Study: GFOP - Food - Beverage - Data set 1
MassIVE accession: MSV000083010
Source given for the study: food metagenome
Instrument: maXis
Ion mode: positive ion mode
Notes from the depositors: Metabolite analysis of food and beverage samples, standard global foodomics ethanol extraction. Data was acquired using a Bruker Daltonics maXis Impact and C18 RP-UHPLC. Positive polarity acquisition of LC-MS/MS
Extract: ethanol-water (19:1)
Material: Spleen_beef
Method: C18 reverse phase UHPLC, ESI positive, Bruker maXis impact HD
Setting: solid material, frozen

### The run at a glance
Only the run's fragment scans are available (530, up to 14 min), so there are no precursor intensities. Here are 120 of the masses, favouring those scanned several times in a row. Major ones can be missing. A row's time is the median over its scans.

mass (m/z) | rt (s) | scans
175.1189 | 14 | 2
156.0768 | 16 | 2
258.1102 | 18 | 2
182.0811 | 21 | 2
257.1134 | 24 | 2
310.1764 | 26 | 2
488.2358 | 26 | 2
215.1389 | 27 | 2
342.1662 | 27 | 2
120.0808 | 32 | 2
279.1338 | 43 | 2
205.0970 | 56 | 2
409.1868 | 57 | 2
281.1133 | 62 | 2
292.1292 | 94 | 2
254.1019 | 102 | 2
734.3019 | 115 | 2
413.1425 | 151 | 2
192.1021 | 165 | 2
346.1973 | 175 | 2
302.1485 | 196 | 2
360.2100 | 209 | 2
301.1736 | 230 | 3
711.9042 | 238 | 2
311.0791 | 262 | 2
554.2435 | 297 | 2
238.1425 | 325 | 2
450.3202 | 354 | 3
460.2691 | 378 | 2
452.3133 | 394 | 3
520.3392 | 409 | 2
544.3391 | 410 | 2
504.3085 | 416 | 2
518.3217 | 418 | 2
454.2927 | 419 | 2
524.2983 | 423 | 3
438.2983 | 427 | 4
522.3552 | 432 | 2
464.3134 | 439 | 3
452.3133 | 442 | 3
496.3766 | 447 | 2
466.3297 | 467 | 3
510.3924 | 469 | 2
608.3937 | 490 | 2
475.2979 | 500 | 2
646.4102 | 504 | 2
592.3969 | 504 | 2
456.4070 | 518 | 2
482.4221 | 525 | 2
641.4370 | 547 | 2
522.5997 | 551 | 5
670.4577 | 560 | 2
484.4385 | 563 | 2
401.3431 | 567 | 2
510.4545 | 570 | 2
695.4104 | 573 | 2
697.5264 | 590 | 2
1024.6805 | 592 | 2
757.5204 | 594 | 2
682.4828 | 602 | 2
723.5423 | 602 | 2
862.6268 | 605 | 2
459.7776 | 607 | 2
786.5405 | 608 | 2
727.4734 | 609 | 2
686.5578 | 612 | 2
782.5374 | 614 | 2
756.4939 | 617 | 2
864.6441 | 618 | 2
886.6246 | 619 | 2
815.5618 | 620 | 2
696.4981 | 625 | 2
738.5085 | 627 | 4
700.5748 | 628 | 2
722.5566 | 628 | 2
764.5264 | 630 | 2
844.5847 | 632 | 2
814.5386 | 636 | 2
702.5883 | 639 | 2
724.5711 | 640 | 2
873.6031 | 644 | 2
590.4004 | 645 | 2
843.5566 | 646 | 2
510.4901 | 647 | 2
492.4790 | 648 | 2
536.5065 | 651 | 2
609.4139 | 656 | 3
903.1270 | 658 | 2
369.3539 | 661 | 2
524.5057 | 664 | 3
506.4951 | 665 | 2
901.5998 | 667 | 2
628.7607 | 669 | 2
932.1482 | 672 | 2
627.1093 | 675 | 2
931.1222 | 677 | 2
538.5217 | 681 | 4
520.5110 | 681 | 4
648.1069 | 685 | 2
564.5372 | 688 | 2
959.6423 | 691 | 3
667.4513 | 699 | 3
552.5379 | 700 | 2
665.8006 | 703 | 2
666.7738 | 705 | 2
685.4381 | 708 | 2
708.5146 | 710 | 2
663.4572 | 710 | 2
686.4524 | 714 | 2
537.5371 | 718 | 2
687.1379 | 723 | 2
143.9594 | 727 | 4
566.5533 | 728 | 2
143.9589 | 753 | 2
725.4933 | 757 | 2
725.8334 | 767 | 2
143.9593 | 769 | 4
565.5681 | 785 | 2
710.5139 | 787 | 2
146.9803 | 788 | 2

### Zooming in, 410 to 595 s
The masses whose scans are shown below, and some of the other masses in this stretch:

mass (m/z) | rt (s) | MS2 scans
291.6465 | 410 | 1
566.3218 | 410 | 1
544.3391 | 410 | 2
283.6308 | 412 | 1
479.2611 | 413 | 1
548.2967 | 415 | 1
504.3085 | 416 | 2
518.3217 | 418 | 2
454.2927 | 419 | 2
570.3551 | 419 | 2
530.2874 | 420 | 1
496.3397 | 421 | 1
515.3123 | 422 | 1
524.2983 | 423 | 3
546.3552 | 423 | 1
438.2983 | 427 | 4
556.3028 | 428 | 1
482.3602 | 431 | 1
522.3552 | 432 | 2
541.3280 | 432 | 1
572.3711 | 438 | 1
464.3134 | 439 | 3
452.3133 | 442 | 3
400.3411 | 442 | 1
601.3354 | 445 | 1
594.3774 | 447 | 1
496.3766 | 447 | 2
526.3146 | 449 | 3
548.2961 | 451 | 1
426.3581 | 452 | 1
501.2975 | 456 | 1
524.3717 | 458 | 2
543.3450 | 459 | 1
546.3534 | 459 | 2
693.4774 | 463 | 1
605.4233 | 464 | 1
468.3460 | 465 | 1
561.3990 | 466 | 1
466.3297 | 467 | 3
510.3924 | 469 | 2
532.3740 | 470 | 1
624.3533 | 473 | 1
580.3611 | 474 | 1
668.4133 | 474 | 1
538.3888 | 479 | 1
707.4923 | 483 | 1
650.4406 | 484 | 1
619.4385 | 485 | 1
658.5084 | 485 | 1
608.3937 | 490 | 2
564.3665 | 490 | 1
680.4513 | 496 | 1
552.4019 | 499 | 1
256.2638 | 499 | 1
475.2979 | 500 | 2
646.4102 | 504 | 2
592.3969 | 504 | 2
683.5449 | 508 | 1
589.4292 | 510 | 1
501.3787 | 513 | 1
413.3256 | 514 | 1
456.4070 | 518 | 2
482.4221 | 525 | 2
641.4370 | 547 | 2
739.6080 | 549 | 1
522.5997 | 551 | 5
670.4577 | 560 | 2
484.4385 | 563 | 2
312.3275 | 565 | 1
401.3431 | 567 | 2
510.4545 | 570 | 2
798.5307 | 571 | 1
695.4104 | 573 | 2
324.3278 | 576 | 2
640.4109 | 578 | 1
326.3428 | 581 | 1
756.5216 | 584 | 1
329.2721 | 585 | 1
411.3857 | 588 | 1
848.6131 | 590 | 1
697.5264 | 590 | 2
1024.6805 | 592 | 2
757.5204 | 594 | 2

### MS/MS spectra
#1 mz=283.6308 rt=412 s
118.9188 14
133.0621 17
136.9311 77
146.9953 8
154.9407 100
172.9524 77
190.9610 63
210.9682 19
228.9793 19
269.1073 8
Likely inorganic or metal-containing ion. Confidence 0.80.

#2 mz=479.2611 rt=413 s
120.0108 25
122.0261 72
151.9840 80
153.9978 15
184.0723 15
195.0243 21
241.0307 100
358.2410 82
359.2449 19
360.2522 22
[M+H]+ of C22H42N2O5S2; probably CCCCCCCCCCCCCCCC(=O)NC(CSSCC(N)C(=O)O)C(=O)O or a near isomer. Confidence 0.75. Class: Carboxylic acids and derivatives.
Annotated peaks: 360.2522 C22H34NO3+; 358.2410 C19H36NO3S+; 195.0243 C5H11N2O2S2+; 151.9840 C3H6NO2S2+; 122.0261 C3H8NO2S+; 120.0108 C3H6NO2S+

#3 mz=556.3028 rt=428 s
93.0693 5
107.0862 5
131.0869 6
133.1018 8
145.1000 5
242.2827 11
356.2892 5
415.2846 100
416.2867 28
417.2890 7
Tentative composition C28H47NO8P+.
Annotated peaks: 415.2846 C26H39O4+; 242.2827 C16H36N+; 145.1000 C11H13+; 133.1018 C10H13+; 107.0862 C8H11+; 93.0693 C7H9+

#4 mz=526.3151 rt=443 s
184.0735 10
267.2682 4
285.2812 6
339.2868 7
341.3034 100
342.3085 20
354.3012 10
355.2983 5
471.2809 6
A weak lead: LPS 18:0, C24H48NO9P, [M+H]+. Confidence 0.58.
Annotated peaks: 354.3012 C21H40NO3+; 341.3034 C21H41O3+; 339.2868 C21H39O3+; 184.0735 C5H15NO4P+

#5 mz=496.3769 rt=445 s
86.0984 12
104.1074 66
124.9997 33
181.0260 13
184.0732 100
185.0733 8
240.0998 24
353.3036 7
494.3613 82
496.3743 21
Likely the lipid LPC O-17:0 (C25H54NO6P, [M+H]+). Confidence 0.76.
Annotated peaks: 496.3743 precursor; 353.3036 C22H41O3+; 240.0998 C8H19NO5P+; 184.0732 C5H15NO4P+; 181.0260 C5H10O5P+; 124.9997 C2H6O4P+; 104.1074 C5H14NO+

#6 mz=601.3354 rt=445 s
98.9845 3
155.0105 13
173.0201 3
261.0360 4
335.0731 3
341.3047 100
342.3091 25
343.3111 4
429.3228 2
Likely the lipid LPI 18:0 (C27H53O12P, [M+H]+). Confidence 0.78.
Annotated peaks: 341.3047 C21H41O3+; 261.0360 C6H14O9P+; 155.0105 C3H8O5P+

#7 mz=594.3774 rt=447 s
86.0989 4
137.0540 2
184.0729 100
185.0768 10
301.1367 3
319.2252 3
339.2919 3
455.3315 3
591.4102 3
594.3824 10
A weak lead: PC 21:1;O, C29H56NO9P, [M+H]+. Confidence 0.53.
Annotated peaks: 594.3824 precursor; 184.0729 C5H15NO4P+

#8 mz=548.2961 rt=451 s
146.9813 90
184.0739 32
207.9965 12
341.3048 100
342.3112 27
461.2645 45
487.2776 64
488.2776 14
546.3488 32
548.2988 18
Appears at about the same time as scan 4, and together they fit one molecule, C24H48NO9P, as [M+H]+ there and [M+Na]+ here. A weak lead: LPS 18:0, C24H48NO9P, [M+Na]+. Confidence 0.64.
Annotated peaks: 548.2988 precursor; 487.2776 C23H45NaO7P+ (CH3NO2 lost); 341.3048 C21H41O3+; 146.9813 C2H5NaO4P+

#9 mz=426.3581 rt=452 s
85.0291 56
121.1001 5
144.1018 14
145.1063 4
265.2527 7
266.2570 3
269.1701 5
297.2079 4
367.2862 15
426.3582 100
acylcarnitine; CAR 18:1; C25H47NO4; [M+H]+.
Annotated peaks: 426.3582 precursor; 367.2862 C22H39O4+ (C3H9N lost); 297.2079 C17H29O4+; 265.2527 C18H33O+; 144.1018 C7H14NO2+; 121.1001 C9H13+; 85.0291 C4H5O2+

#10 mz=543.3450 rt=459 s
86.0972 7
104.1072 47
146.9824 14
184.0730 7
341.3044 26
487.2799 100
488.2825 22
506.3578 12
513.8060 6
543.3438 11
Neutral losses: C4H8 to 487.2799. Fragments with one fitting formula: 104.1072 C5H14NO+, 86.0972 C5H12N+.

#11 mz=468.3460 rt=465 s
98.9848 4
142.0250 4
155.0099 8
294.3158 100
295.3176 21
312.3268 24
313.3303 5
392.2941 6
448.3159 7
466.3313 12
Likely the lipid LPE O-18:0 (C23H50NO6P, [M+H]+). Confidence 0.89.
Annotated peaks: 392.2941 C20H43NO4P+ (C3H8O2 lost); 312.3268 C20H42NO+; 294.3158 C20H40N+; 155.0099 C3H8O5P+; 98.9848 H4O4P+

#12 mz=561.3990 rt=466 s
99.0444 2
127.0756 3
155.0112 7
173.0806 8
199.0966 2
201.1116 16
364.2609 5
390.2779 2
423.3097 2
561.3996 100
Tentative composition C28H58NaO9+. This ion alone may not settle the call. Confidence 0.54.
Annotated peaks: 561.3996 precursor; 423.3097 C25H43O5+; 201.1116 C10H17O4+; 199.0966 C10H15O4+; 173.0806 C8H13O4+; 127.0756 C7H11O2+; 99.0444 C5H7O2+

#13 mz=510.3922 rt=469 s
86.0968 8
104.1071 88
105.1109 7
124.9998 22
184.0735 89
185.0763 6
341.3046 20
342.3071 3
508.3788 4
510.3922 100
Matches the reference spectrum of LPC O-18:0: C26H56NO6P, ion [M+H]+. Belongs to ether lysophosphatidylcholine.
Annotated peaks: 510.3922 precursor; 184.0735 C5H15NO4P+; 124.9998 C2H6O4P+; 104.1071 C5H14NO+; 86.0968 C5H12N+

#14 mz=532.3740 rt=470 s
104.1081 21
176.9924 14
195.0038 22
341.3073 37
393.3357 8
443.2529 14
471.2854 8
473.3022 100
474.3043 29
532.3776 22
Comes out with scan 13, and together they fit one molecule, C26H56NO6P, as [M+H]+ there and [M+Na]+ here. Likely the lipid LPC O-18:0 (C26H56NO6P, [M+Na]+). Confidence 0.74.
Annotated peaks: 532.3776 precursor; 473.3022 C23H47NaO6P+ (C3H9N lost); 341.3073 C24H39N+•; 176.9924 C3H7NaO5P+

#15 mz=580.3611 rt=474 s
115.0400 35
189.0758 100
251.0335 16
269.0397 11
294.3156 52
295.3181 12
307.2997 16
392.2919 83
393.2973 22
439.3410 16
Tentative composition C28H55NO9P+.
Annotated peaks: 439.3410 C26H47O5+; 392.2919 C20H43NO4P+; 307.2997 C21H39O+; 294.3156 C20H40N+; 189.0758 C8H13O5+; 115.0400 C5H7O3+

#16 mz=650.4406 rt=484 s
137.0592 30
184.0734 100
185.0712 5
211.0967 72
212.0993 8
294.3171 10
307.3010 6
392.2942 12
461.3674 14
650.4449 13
Ion C33H65NO9P+, likely [M+H]+ of C33H64NO9P; structure open. Confidence 0.92. Class: Glycerophospholipids.
Annotated peaks: 650.4449 precursor; 392.2942 C20H43NO4P+; 307.3010 C21H39O+; 294.3171 C20H40N+; 211.0967 C11H15O4+; 184.0734 C5H15NO4P+; 137.0592 C8H9O2+

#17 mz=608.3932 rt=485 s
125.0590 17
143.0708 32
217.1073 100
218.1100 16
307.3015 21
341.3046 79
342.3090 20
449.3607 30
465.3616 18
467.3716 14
Tentative composition C30H59NO9P+. Confidence 0.60.
Annotated peaks: 467.3716 C28H51O5+; 449.3607 C28H49O4+; 341.3046 C21H41O3+; 307.3015 C21H39O+; 217.1073 C10H17O5+; 143.0708 C7H11O3+; 125.0590 C7H9O2+

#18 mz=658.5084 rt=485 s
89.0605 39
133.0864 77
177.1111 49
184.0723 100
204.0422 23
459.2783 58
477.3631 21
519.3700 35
Fragments with one fitting formula: 133.0864 C6H13O3+, 89.0605 C4H9O2+.

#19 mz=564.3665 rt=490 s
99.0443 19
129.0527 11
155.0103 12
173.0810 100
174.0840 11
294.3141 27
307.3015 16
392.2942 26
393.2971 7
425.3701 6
Ion formula C28H55NO8P+; adduct and structure open. Confidence 0.94.
Annotated peaks: 392.2942 C20H43NO4P+; 307.3015 C21H39O+; 294.3141 C20H40N+; 173.0810 C8H13O4+; 155.0103 C3H8O5P+; 99.0443 C5H7O2+

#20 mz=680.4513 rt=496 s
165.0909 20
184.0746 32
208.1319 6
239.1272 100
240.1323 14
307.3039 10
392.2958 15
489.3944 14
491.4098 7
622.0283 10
Tentative composition C34H67NO10P+. Confidence 0.86. Class: Glycerophospholipids. A better scan would help confirm this.
Annotated peaks: 491.4098 C31H55O4+; 489.3944 C31H53O4+; 239.1272 C13H19O4+; 208.1319 C12H18NO2+; 165.0909 C10H13O2+

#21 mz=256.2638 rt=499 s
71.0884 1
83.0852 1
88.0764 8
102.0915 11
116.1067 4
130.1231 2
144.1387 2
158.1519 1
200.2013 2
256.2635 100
[M+H]+ of C16H33NO. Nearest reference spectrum Palmitamide, CCCCCCCCCCCCCCCC(N)=O; the fit is partial, so an isomer is as likely. Chain isomers are possible. Class: Fatty Acyls.
Annotated peaks: 256.2635 precursor; 144.1387 C8H18NO+; 130.1231 C7H16NO+; 116.1067 C6H14NO+; 102.0915 C5H12NO+; 88.0764 C4H10NO+; 83.0852 C6H11+

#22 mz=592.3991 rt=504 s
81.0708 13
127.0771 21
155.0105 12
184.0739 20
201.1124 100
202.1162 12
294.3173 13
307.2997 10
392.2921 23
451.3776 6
Ion formula C30H59NO8P+; adduct and structure open. Confidence 0.93. Class: Glycerophospholipids.
Annotated peaks: 451.3776 C28H51O4+; 392.2921 C20H43NO4P+; 307.2997 C21H39O+; 294.3173 C20H40N+; 201.1124 C10H17O4+; 184.0739 C5H15NO4P+; 155.0105 C3H8O5P+; 81.0708 C6H9+

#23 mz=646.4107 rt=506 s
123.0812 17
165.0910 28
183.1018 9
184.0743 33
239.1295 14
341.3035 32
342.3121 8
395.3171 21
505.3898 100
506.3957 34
Ion formula C33H61NO9P+; adduct and structure open. Confidence 0.93.
Annotated peaks: 505.3898 C31H53O5+; 395.3171 C24H43O4+; 341.3035 C21H41O3+; 183.1018 C10H15O3+; 165.0910 C10H13O2+; 123.0812 C8H11O+

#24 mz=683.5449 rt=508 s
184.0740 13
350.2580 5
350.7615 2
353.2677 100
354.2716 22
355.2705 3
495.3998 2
Ion formula C38H76NaO8+; adduct and structure open. Confidence 0.99.

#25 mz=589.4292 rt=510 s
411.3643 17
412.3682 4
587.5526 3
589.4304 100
Tentative composition C30H62NaO9+. This ion alone may not settle the call.

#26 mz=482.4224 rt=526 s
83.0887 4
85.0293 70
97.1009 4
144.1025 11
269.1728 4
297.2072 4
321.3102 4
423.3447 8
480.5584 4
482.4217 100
[M+H]+ of CAR 22:1, C29H55NO4 (rule-based lipid annotation). Double-bond position and branching are not determined.
Annotated peaks: 482.4217 precursor; 423.3447 C26H47O4+ (C3H9N lost); 297.2072 C17H29O4+; 269.1728 C15H25O4+; 144.1025 C7H14NO2+; 97.1009 C7H13+; 85.0293 C4H5O2+

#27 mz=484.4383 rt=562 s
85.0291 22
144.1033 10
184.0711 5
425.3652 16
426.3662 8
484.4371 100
[M+H]+ of CAR 22:0, C29H57NO4 (rule-based lipid annotation).
Annotated peaks: 484.4371 precursor; 425.3652 C26H49O4+ (C3H9N lost); 85.0291 C4H5O2+

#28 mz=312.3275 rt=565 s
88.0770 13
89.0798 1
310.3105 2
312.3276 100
Ion formula C20H42NO+; adduct and structure open. A better scan would help confirm this.

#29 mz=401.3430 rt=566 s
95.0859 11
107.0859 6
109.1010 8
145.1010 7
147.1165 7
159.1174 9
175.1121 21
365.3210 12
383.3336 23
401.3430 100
Ion C27H45O2+, likely [M+H]+ of C27H44O2; structure open. A better scan would help confirm this. Confidence 0.73.
Annotated peaks: 401.3430 precursor; 365.3210 C27H41+ (2 H2O lost); 175.1121 C12H15O+; 159.1174 C12H15+; 147.1165 C11H15+; 145.1010 C11H13+; 109.1010 C8H13+; 107.0859 C8H11+; 95.0859 C7H11+
Chance of each structure for C27H44O2 [M+H]+: alfacalcidol, C=C1C(=CC=C2CCCC3(C)C2CCC3C(C)CCCC(C)C)CC(O)CC1O: 0.18; 7-Oxocholesterol, CC(C)CCCC(C)C1CCC2C3C(=O)C=C4CC(O)CCC4(C)C3CCC12C: 0.06; 25-epoxycholesterol, CC(CCC1OC1(C)C)C1CCC2C3CC=C4CC(O)CCC4(C)C3CCC12C: 0.06; CC(C)CCCC(C)C1CCC2C3CC4=C5C(O4)C(O)CCC5(C)C3CCC12C: 0.03; CC(C)CCC1OC1(C)C1CCC2C3CC=C4CC(O)CCC4(C)C3CCC21C: 0.03; not listed: 0.64

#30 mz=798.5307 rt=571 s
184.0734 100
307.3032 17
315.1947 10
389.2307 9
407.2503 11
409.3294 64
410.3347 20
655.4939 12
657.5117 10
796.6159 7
Tentative composition C43H77NO10P+. Confidence 0.55.
Annotated peaks: 657.5117 C41H69O6+; 409.3294 C25H45O4+; 184.0734 C5H15NO4P+

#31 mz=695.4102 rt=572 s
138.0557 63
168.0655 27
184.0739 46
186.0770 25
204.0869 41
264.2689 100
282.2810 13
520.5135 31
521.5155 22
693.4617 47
Fragments with one fitting formula: 138.0557 C7H8NO2+.

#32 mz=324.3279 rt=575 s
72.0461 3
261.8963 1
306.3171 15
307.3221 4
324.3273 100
Ion C21H42NO+, likely [M+H]+ of C21H41NO; structure open. Confidence 0.76.
Annotated peaks: 324.3273 precursor; 306.3171 C21H40N+ (H2O lost)

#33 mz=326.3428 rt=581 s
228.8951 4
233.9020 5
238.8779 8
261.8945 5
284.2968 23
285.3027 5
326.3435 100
Ion formula C21H44NO+; adduct and structure open. A better scan would help confirm this.

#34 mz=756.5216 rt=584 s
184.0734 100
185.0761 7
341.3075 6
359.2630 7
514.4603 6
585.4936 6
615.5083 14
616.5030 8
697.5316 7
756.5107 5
Tentative composition C41H75NO9P+. A better scan would help confirm this. Confidence 0.72.
Annotated peaks: 756.5107 precursor; 616.5030 C35H71NO5P+; 615.5083 C36H72O5P+; 514.4603 C34H60NO2+; 184.0734 C5H15NO4P+

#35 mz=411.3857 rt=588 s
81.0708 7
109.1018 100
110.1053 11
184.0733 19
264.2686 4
Tentative composition C26H51O3+. A better scan would help confirm this. Confidence 0.69.
Annotated peaks: 109.1018 C8H13+; 81.0708 C6H9+
Chance of each structure for C26H50O3 [M+H]+: 4-(oxolan-2-yl)butan-2-yl octadecanoate, CCCCCCCCCCCCCCCCCC(=O)OC(C)CCC1CCCO1: 0.12; 6-(oxiran-2-yl)hexyl octadecanoate, CCCCCCCCCCCCCCCCCC(=O)OCCCCCCC1CO1: 0.04; octyl (Z,12R)-12-hydroxyoctadec-9-enoate, CCCCCCCCOC(=O)CCCCCCCC=CCC(O)CCCCCC: 0.04; not listed: 0.80

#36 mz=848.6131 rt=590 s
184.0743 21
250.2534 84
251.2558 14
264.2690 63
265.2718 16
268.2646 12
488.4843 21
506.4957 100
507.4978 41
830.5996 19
Ion C45H86NO13+, likely [M+H]+ of C45H85NO13; structure open. Confidence 0.81. Class: Sphingolipids. A better scan would help confirm this.
Annotated peaks: 830.5996 C45H84NO12+ (H2O lost); 506.4957 C33H64NO2+; 488.4843 C33H62NO+; 268.2646 C17H34NO+; 264.2690 C18H34N+; 250.2534 C17H32N+

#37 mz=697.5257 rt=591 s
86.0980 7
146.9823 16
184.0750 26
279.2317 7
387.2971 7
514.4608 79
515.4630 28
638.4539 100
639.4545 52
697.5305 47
Ion C37H75N2NaO6P+, likely [M+Na]+ of C37H75N2O6P; structure open. Confidence 0.97.
Annotated peaks: 697.5305 precursor; 638.4539 C34H66NNaO6P+ (C3H9N lost); 279.2317 C18H31O2+; 184.0750 C12H10NO+; 146.9823 C2H5NaO4P+

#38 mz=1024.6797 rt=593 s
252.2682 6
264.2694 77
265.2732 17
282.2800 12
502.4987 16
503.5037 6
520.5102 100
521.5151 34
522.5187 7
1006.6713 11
Ion formula C52H98NO18+; adduct and structure open. Much of the strong signal is not assigned to this ion.

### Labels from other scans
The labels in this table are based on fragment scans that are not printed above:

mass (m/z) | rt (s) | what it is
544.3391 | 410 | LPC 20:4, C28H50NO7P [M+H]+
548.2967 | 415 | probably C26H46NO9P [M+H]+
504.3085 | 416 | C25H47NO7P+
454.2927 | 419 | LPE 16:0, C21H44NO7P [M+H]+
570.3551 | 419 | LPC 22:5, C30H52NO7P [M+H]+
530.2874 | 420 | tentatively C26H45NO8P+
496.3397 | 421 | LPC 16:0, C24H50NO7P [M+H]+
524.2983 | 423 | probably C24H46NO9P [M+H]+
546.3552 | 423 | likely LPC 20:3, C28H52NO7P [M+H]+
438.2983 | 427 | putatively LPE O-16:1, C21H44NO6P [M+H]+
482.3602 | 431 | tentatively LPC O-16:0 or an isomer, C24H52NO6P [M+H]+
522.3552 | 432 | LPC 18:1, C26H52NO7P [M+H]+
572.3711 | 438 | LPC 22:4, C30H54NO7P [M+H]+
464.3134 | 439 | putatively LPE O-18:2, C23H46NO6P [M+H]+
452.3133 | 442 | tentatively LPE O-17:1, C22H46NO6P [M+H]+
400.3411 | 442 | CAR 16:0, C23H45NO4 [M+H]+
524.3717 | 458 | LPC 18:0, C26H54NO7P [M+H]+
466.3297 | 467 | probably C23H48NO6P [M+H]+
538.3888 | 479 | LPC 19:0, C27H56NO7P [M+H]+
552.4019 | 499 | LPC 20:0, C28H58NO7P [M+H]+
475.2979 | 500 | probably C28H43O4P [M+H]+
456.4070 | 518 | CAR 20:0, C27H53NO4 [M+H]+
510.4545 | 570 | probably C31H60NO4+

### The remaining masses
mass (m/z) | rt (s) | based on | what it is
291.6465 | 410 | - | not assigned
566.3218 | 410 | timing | probably [M+Na]+ of the molecule that gives 544.3391 (LPC 20:4)
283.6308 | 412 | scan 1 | probably an inorganic or metal-containing ion
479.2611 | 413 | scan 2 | likely CCCCCCCCCCCCCCCC(=O)NC(CSSCC(N)C(=O)O)C(=O)O or an isomer, C22H42N2O5S2 [M+H]+
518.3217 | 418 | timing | probably [M+Na]+ of the molecule that gives 496.3397 (LPC 16:0)
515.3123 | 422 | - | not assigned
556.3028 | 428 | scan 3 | tentatively C28H47NO8P+
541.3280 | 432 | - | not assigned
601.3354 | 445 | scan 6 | likely LPI 18:0, C27H53O12P [M+H]+
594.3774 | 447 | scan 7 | tentatively PC 21:1;O, C29H56NO9P [M+H]+
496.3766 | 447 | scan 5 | likely LPC O-17:0, C25H54NO6P [M+H]+
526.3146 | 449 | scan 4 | tentatively LPS 18:0, C24H48NO9P [M+H]+
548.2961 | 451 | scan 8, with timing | probably [M+Na]+ of the molecule that gives 526.3146 (tentatively LPS 18:0)
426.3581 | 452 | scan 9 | CAR 18:1, C25H47NO4 [M+H]+
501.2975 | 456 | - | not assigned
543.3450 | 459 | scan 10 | not assigned
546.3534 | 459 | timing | probably [M+Na]+ of the molecule that gives 524.3717 (LPC 18:0)
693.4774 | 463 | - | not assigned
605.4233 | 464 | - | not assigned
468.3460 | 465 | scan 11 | likely LPE O-18:0, C23H50NO6P [M+H]+
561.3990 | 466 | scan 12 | tentatively C28H58NaO9+
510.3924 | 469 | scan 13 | putatively LPC O-18:0, C26H56NO6P [M+H]+
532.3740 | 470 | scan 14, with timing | probably [M+Na]+ of the molecule that gives 510.3924 (putatively LPC O-18:0)
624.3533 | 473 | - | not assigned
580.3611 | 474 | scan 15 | tentatively C28H55NO9P+
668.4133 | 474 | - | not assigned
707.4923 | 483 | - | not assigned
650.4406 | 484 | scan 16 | probably C33H64NO9P [M+H]+
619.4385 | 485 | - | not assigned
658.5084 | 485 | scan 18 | not assigned
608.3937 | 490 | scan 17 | tentatively C30H59NO9P+
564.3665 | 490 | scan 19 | C28H55NO8P+
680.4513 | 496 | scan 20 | tentatively C34H67NO10P+
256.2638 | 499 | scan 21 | tentatively Palmitamide or an isomer, C16H33NO [M+H]+, usually a lab contaminant
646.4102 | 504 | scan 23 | C33H61NO9P+
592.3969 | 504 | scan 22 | C30H59NO8P+
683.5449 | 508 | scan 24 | C38H76NaO8+
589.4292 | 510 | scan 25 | tentatively C30H62NaO9+
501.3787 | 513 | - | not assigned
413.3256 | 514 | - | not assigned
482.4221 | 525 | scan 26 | CAR 22:1, C29H55NO4 [M+H]+
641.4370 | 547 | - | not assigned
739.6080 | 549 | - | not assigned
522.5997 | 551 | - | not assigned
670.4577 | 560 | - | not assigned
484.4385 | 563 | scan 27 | CAR 22:0, C29H57NO4 [M+H]+
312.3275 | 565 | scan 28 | probably C20H42NO+
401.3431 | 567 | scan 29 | probably C27H44O2 [M+H]+
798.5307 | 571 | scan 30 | tentatively C43H77NO10P+
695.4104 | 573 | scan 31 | not assigned
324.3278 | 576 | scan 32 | probably C21H41NO [M+H]+
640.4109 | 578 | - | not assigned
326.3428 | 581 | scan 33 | probably C21H44NO+
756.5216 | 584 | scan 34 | tentatively C41H75NO9P+
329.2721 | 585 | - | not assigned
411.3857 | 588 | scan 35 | tentatively C26H51O3+
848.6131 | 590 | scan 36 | probably C45H85NO13 [M+H]+
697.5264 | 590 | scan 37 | probably C37H75N2O6P [M+Na]+
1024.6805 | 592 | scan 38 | probably C52H98NO18+ (the spectrum may be mixed)
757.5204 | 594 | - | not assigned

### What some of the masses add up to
- At 410 s, 2 masses probably come from one molecule, LPC 20:4 (C28H50NO7P): 544.3391 [M+H]+ and 566.3218 [M+Na]+.
- At 421 s, 2 masses probably come from one molecule, LPC 16:0 (C24H50NO7P): 496.3397 [M+H]+ and 518.3217 [M+Na]+.
- At 449 s, 2 masses probably come from one molecule, tentatively LPS 18:0 (C24H48NO9P): 526.3146 [M+H]+ and 548.2961 [M+Na]+.
- At 458 s, 2 masses probably come from one molecule, LPC 18:0 (C26H54NO7P): 524.3717 [M+H]+ and 546.3534 [M+Na]+.
- At 469 s, 2 masses probably come from one molecule, putatively LPC O-18:0 (C26H56NO6P): 510.3924 [M+H]+ and 532.3740 [M+Na]+.